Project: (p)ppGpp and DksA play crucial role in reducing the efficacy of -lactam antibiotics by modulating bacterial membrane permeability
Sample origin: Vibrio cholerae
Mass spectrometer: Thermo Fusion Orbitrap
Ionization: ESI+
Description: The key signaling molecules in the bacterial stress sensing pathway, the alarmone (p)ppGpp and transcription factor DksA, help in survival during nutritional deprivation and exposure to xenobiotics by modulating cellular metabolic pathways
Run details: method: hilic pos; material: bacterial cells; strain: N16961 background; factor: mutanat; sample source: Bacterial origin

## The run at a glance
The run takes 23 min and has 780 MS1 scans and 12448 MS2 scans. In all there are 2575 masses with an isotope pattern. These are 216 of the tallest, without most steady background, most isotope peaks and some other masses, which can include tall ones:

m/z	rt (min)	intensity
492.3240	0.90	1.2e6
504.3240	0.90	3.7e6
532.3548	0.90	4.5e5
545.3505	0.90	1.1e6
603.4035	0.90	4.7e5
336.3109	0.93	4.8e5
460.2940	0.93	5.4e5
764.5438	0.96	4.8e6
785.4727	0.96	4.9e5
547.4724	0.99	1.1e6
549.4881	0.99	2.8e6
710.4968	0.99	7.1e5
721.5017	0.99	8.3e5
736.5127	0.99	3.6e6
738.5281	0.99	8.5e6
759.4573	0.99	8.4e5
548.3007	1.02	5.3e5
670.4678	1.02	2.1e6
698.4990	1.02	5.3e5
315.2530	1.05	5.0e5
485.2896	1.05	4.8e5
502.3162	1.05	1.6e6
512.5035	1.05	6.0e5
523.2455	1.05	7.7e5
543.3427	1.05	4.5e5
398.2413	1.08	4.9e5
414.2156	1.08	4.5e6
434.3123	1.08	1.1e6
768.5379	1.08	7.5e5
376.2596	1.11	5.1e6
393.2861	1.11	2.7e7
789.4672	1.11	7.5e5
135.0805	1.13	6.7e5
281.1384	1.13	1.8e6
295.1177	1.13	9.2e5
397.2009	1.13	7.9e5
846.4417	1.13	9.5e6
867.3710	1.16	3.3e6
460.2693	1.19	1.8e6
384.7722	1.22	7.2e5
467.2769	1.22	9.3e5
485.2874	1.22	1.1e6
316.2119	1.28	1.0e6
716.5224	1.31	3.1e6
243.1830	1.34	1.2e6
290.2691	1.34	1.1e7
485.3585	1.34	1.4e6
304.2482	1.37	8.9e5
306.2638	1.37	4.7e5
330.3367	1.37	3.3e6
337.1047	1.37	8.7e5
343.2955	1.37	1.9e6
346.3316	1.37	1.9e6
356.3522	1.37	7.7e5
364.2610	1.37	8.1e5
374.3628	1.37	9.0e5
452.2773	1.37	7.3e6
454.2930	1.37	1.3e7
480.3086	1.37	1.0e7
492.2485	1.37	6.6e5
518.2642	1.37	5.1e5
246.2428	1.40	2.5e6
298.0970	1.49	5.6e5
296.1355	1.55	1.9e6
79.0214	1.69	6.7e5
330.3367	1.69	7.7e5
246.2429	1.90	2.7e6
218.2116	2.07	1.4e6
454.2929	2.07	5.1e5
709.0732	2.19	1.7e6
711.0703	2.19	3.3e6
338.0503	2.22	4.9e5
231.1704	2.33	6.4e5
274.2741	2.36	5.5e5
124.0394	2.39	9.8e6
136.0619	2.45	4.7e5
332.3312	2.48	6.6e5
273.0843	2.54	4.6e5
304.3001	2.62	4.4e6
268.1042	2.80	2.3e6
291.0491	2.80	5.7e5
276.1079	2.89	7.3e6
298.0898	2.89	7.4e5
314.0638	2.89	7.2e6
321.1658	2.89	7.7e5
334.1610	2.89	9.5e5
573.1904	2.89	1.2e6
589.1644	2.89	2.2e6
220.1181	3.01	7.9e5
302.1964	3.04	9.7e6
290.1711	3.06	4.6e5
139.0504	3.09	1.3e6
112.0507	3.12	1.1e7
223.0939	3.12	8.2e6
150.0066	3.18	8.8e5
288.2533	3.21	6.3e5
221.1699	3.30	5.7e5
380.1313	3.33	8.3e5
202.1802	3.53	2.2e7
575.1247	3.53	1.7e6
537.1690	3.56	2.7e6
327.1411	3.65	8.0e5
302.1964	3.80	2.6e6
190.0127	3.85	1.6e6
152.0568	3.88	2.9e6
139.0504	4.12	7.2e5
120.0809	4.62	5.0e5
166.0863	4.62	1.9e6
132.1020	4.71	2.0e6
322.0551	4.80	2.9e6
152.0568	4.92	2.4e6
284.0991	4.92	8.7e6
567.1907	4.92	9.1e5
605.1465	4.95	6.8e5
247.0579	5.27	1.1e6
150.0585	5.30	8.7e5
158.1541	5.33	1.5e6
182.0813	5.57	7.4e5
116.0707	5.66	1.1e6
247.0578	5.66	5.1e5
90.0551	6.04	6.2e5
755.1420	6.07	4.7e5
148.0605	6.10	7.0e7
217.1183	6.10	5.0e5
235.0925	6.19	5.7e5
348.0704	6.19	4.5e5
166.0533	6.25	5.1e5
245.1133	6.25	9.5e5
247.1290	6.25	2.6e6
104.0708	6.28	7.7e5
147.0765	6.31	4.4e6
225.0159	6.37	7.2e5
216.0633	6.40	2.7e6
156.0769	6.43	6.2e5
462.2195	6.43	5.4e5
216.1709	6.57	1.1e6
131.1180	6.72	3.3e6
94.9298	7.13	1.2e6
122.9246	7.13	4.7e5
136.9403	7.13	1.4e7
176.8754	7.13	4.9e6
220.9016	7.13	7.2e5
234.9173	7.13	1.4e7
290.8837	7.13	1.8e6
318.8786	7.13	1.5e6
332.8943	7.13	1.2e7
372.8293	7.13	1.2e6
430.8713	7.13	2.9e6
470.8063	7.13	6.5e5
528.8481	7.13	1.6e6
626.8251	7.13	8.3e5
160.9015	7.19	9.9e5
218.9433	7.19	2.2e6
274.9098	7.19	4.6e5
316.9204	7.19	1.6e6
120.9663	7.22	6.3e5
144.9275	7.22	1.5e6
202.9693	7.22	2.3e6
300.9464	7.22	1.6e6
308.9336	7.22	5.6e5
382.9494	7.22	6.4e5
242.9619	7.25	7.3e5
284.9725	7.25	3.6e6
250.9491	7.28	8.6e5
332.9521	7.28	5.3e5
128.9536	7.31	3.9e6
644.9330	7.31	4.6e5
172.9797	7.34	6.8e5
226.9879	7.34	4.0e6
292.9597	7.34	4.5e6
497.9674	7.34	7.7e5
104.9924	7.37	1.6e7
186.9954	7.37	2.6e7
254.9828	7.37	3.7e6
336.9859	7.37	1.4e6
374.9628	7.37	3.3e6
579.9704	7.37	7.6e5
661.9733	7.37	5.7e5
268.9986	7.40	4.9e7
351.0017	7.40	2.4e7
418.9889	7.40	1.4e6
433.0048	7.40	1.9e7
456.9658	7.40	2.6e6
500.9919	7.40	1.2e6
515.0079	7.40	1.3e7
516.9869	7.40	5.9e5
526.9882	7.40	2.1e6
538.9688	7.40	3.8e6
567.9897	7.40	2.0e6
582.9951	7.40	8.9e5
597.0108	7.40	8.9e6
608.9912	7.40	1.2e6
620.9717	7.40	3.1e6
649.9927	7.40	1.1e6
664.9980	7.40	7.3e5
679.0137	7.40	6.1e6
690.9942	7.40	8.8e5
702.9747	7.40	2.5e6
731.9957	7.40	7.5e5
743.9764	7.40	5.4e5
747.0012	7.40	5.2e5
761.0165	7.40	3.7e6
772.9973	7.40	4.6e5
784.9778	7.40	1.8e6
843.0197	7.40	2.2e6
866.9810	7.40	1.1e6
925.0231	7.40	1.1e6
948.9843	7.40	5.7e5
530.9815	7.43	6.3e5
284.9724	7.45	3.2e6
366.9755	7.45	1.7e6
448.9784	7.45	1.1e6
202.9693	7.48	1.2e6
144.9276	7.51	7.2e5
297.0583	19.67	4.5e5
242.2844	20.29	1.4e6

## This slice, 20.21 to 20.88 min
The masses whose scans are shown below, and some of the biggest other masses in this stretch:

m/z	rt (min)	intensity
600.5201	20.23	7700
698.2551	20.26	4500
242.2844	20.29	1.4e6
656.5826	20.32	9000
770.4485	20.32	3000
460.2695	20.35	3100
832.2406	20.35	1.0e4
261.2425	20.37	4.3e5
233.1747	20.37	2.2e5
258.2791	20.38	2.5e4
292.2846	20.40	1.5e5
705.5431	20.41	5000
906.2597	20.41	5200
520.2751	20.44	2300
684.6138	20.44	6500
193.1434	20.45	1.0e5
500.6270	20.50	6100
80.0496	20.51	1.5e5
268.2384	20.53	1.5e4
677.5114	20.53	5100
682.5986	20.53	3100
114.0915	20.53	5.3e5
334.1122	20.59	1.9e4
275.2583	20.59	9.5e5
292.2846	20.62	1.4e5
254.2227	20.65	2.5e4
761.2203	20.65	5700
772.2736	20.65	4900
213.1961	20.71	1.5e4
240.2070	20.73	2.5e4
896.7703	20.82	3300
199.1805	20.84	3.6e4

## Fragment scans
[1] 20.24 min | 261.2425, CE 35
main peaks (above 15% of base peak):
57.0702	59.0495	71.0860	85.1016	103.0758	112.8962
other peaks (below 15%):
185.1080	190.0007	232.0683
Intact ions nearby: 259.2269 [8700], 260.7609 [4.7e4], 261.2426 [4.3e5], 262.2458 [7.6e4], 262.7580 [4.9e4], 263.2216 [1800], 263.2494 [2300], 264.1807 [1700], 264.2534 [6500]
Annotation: Ion C15H33O3+, likely [M+H]+ of C15H32O3; structure open. Likely class: Organooxygen compounds.
Assigned peaks: 103.0758 C5H11O2+; 85.1016 C6H13+; 71.0860 C5H11+; 59.0495 C3H7O+; 57.0702 C4H9+
Possible structures for C15H32O3 [M+H]+ (probability): 1-[2-(2-methoxyethoxy)ethoxy]decane, CCCCCCCCCCOCCOCCOC 45%; none of these 55%

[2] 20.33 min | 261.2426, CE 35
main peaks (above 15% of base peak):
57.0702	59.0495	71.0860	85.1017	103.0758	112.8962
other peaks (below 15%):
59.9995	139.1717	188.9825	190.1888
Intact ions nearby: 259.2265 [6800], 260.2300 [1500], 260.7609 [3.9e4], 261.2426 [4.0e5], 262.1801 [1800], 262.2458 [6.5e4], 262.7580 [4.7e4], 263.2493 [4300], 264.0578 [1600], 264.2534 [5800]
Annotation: Ion C15H33O3+, likely [M+H]+ of C15H32O3; structure open.
Assigned peaks: 103.0758 C5H11O2+; 85.1017 C6H13+; 71.0860 C5H11+; 59.0495 C3H7O+; 57.0702 C4H9+
Possible structures for C15H32O3 [M+H]+ (probability): 1-[2-(2-methoxyethoxy)ethoxy]decane, CCCCCCCCCCOCCOCCOC 45%; none of these 55%

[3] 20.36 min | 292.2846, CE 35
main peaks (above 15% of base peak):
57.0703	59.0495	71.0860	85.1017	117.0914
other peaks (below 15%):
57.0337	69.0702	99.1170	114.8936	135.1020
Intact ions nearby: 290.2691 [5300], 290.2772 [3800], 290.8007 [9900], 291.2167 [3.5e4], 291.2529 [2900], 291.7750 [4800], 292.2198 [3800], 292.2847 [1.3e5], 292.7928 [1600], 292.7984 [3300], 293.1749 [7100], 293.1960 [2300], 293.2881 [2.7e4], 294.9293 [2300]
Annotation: Ion C16H38NO3+, likely [M+NH4]+ of C16H34O3; structure open.
Assigned peaks: 135.1020 C6H15O3+; 117.0914 C6H13O2+; 85.1017 C6H13+; 71.0860 C5H11+; 59.0495 C3H7O+; 57.0703 C4H9+

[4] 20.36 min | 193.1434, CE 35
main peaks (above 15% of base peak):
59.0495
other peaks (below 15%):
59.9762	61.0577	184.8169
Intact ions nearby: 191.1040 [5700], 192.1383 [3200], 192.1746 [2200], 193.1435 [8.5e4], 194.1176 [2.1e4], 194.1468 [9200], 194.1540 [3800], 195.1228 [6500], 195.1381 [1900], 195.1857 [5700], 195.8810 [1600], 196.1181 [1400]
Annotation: The ion is C9H21O4+.
Assigned peaks: 59.0495 C3H7O+

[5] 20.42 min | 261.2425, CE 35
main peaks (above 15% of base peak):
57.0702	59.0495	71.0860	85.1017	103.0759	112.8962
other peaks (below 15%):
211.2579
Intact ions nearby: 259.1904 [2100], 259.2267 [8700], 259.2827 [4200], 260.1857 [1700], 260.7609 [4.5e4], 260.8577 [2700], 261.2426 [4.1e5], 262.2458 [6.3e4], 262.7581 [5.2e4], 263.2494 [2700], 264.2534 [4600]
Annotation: Ion C15H33O3+, likely [M+H]+ of C15H32O3; structure open.
Assigned peaks: 103.0759 C5H11O2+; 85.1017 C6H13+; 71.0860 C5H11+; 59.0495 C3H7O+; 57.0702 C4H9+
Possible structures for C15H32O3 [M+H]+ (probability): 1-[2-(2-methoxyethoxy)ethoxy]decane, CCCCCCCCCCOCCOCCOC 45%; none of these 55%

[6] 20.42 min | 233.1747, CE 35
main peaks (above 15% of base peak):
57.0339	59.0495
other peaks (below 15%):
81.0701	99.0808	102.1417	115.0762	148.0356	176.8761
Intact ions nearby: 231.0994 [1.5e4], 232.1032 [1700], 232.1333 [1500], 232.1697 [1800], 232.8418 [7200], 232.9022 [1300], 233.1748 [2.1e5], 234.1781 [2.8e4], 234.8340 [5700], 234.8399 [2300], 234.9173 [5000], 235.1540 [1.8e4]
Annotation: The ion is C12H25O4+.
Assigned peaks: 115.0762 C6H11O2+; 99.0808 C6H11O+; 81.0701 C6H9+; 59.0495 C3H7O+; 57.0339 C3H5O+
Possible structures (probability): C=CCOCC(C)OCC(C)OCC(C)O as [M+H]+ 5%; Tetrapropylene glycol, CC(O)COC(C)COC(C)COC(C)CO as [M+H-H2O]+ 5%; none of these 90%

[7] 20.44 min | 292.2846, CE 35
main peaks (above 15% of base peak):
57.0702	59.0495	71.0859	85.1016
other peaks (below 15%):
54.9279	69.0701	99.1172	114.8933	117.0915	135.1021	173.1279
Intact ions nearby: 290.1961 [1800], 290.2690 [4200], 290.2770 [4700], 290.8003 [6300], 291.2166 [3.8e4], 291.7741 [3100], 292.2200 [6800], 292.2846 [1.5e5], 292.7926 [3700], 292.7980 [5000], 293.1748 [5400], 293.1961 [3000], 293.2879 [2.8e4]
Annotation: Ion C16H38NO3+, likely [M+NH4]+ of C16H34O3; structure open.
Assigned peaks: 135.1021 C6H15O3+; 117.0915 C6H13O2+; 85.1016 C6H13+; 71.0859 C5H11+; 69.0701 C5H9+; 59.0495 C3H7O+; 57.0702 C4H9+

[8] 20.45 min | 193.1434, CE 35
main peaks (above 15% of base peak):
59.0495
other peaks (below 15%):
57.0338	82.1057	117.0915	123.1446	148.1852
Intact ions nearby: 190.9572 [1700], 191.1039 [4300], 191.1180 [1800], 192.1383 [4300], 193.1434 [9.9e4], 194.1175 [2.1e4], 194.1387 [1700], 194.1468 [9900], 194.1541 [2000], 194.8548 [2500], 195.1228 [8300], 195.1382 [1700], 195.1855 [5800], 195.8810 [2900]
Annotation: Ion C9H21O4+, likely [M+H]+ of C9H20O4; structure open. Likely class: Organooxygen compounds.
Assigned peaks: 117.0915 C6H13O2+; 59.0495 C3H7O+; 57.0338 C3H5O+
Possible structures for C9H20O4 [M+H]+ (probability): 2-[2-(2-hydroxypropoxy)propoxy]propan-1-ol, CC(O)COC(C)COC(C)CO 17%; 3-[3-(3-hydroxypropoxy)propoxy]propan-1-ol, OCCCOCCCOCCCO 17%; 1-[2-(2-hydroxypropoxy)propoxy]propan-2-ol, CC(O)COCC(C)OCC(C)O 5%; none of these 61%

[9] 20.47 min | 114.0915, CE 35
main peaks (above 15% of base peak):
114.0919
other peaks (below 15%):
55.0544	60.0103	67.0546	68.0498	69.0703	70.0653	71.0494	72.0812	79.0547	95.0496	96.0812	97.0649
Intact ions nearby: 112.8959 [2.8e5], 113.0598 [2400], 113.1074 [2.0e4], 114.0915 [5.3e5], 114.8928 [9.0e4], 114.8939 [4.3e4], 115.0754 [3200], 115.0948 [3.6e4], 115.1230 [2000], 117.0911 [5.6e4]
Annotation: The ion is C6H12NO+.
Assigned peaks: 114.0919 C6H12NO+ (precursor); 97.0649 C6H9O+; 96.0812 C6H10N+; 79.0547 C6H7+; 72.0812 C4H10N+; 71.0494 C4H7O+; 70.0653 C4H8N+; 69.0703 C5H9+; 68.0498 C4H6N+; 67.0546 C5H7+; 55.0544 C4H7+

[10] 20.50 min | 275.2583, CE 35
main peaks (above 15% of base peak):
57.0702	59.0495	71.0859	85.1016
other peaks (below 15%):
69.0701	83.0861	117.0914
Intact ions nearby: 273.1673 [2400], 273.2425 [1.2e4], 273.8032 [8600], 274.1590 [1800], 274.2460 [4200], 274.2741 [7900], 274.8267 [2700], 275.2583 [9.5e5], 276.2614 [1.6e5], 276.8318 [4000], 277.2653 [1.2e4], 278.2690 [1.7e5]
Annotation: Ion C16H35O3+, likely [M+H]+ of C16H34O3; structure open.
Assigned peaks: 117.0914 C6H13O2+; 85.1016 C6H13+; 71.0859 C5H11+; 69.0701 C5H9+; 59.0495 C3H7O+; 57.0702 C4H9+
Possible structures for C16H34O3 [M+H]+ (probability): 1-(1-decoxypropan-2-yloxy)propan-2-ol, CCCCCCCCCCOCC(C)OCC(C)O 11%; CC(C)CCCC(C)CCOCC(C)OCC(C)O (in silico) 8%; none of these 81%

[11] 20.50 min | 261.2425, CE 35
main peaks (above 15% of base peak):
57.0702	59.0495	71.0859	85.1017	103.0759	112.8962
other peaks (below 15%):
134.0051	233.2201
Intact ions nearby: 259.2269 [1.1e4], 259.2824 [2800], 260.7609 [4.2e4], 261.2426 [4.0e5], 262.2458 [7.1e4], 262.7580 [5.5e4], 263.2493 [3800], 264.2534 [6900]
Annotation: Ion C15H33O3+, likely [M+H]+ of C15H32O3; structure open.
Assigned peaks: 103.0759 C5H11O2+; 85.1017 C6H13+; 71.0859 C5H11+; 59.0495 C3H7O+; 57.0702 C4H9+
Possible structures for C15H32O3 [M+H]+ (probability): 1-[2-(2-methoxyethoxy)ethoxy]decane, CCCCCCCCCCOCCOCCOC 45%; none of these 55%

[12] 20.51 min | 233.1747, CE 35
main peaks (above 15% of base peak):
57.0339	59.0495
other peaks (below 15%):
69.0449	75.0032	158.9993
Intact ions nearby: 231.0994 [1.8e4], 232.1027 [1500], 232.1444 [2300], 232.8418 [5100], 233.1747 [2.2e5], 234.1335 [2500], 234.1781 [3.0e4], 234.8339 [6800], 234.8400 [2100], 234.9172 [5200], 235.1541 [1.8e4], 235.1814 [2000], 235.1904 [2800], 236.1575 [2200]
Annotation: The ion is C12H25O4+.
Assigned peaks: 59.0495 C3H7O+; 57.0339 C3H5O+
Possible structures (probability): Tetrapropylene glycol, CC(O)COC(C)COC(C)COC(C)CO as [M+H-H2O]+ 7%; 3-[3-(3-prop-2-enoxypropoxy)propoxy]propan-1-ol, C=CCOCCCOCCCOCCCO as [M+H]+ 6%; CC=COC(C)COCC(C)OCC(C)O as [M+H]+ (in silico) 3%; none of these 84%

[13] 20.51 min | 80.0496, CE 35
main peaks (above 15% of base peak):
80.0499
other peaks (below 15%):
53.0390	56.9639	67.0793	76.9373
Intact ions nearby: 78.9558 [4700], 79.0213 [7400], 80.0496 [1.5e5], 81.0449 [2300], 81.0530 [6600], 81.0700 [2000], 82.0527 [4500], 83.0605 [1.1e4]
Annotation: The ion is C5H6N+.
Assigned peaks: 80.0499 C5H6N+ (precursor); 53.0390 C4H5+

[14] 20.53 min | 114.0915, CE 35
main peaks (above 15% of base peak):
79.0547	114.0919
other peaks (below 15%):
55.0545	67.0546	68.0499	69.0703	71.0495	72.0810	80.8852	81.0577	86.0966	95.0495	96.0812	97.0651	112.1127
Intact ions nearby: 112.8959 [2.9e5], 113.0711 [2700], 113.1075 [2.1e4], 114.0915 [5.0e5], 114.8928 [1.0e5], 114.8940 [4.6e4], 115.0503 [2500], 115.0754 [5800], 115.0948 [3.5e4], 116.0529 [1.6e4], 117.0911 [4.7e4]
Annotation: The ion is C6H12NO+.
Assigned peaks: 114.0919 C6H12NO+ (precursor); 97.0651 C6H9O+; 96.0812 C6H10N+; 86.0966 C5H12N+; 79.0547 C6H7+; 72.0810 C4H10N+; 71.0495 C4H7O+; 69.0703 C5H9+; 68.0499 C4H6N+; 67.0546 C5H7+; 55.0545 C4H7+

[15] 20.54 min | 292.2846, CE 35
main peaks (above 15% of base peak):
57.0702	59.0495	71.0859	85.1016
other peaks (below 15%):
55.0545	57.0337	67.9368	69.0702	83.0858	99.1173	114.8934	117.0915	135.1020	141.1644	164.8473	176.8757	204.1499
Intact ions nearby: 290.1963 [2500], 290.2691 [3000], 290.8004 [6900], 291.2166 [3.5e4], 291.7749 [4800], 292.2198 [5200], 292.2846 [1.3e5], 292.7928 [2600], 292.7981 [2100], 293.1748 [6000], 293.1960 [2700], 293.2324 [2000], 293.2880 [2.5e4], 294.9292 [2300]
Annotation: Ion C16H38NO3+, likely [M+NH4]+ of C16H34O3; structure open.
Assigned peaks: 135.1020 C6H15O3+; 117.0915 C6H13O2+; 85.1016 C6H13+; 71.0859 C5H11+; 59.0495 C3H7O+; 57.0702 C4H9+

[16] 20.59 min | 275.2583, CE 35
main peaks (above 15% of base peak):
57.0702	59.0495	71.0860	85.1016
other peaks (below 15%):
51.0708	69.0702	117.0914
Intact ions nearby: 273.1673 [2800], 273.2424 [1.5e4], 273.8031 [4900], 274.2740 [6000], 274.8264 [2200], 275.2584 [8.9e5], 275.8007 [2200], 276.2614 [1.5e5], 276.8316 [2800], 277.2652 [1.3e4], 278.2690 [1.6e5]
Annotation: Ion C16H35O3+, likely [M+H]+ of C16H34O3; structure open.
Assigned peaks: 117.0914 C6H13O2+; 85.1016 C6H13+; 71.0860 C5H11+; 69.0702 C5H9+; 59.0495 C3H7O+; 57.0702 C4H9+
Possible structures for C16H34O3 [M+H]+ (probability): 1-(1-decoxypropan-2-yloxy)propan-2-ol, CCCCCCCCCCOCC(C)OCC(C)O 11%; CC(C)CCCC(C)CCOCC(C)OCC(C)O (in silico) 8%; none of these 81%

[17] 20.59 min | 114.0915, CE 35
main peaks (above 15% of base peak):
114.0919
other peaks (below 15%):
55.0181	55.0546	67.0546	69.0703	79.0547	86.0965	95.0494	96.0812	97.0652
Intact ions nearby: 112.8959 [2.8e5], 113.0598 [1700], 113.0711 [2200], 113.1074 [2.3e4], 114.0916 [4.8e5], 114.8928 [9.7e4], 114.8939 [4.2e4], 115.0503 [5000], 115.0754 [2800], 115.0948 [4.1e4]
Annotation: The ion is C6H12NO+.
Assigned peaks: 114.0919 C6H12NO+ (precursor); 97.0652 C6H9O+; 96.0812 C6H10N+; 86.0965 C5H12N+; 79.0547 C6H7+; 69.0703 C5H9+; 67.0546 C5H7+; 55.0546 C4H7+; 55.0181 C3H3O+

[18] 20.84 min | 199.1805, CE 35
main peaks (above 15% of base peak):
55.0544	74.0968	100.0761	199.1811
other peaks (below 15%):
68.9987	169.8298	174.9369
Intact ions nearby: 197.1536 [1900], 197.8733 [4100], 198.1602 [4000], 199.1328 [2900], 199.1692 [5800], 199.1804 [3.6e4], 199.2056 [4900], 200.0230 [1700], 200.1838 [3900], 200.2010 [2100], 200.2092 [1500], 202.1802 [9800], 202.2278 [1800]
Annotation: Ion C11H23N2O+, likely [M+H]+ of C11H22N2O; structure open.
Assigned peaks: 199.1811 C11H23N2O+ (precursor); 100.0761 C5H10NO+; 74.0968 C4H12N+; 55.0544 C4H7+
Possible structures for C11H22N2O [M+H]+ (probability): 3-cyclohexyl-1,1-diethylurea, CCN(CC)C(=O)NC1CCCCC1 20%; none of these 80%

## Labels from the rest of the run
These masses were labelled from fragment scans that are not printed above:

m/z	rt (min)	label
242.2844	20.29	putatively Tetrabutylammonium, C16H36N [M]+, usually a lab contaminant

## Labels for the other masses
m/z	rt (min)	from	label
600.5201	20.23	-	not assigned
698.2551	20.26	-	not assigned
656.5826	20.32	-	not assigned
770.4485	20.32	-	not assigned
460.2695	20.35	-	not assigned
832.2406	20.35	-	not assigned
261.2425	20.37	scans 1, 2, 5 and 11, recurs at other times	probably C15H32O3 [M+H]+ (perhaps background, or a peak's tail)
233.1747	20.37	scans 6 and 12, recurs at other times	C12H25O4+ (perhaps background, or a peak's tail)
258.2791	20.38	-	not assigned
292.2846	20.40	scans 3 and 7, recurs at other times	probably C16H34O3 [M+NH4]+ (perhaps background, or a peak's tail)
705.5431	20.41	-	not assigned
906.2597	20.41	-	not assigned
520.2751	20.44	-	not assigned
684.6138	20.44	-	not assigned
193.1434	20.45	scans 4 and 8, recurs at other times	probably C9H20O4 [M+H]+ (perhaps background, or a peak's tail)
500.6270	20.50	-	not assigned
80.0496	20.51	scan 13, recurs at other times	C5H6N+ (perhaps background, or a peak's tail)
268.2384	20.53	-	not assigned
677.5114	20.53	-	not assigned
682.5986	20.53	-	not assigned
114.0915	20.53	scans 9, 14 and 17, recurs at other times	C6H12NO+ (perhaps background, or a peak's tail)
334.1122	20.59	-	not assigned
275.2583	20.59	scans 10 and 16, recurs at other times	probably C16H34O3 [M+H]+ (perhaps background, or a peak's tail)
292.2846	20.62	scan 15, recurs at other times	probably C16H34O3 [M+NH4]+ (perhaps background, or a peak's tail)
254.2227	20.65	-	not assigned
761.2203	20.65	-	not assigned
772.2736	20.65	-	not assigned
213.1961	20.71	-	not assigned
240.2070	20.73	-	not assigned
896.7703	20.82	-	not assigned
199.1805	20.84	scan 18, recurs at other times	probably C11H22N2O [M+H]+ (perhaps background, or a peak's tail)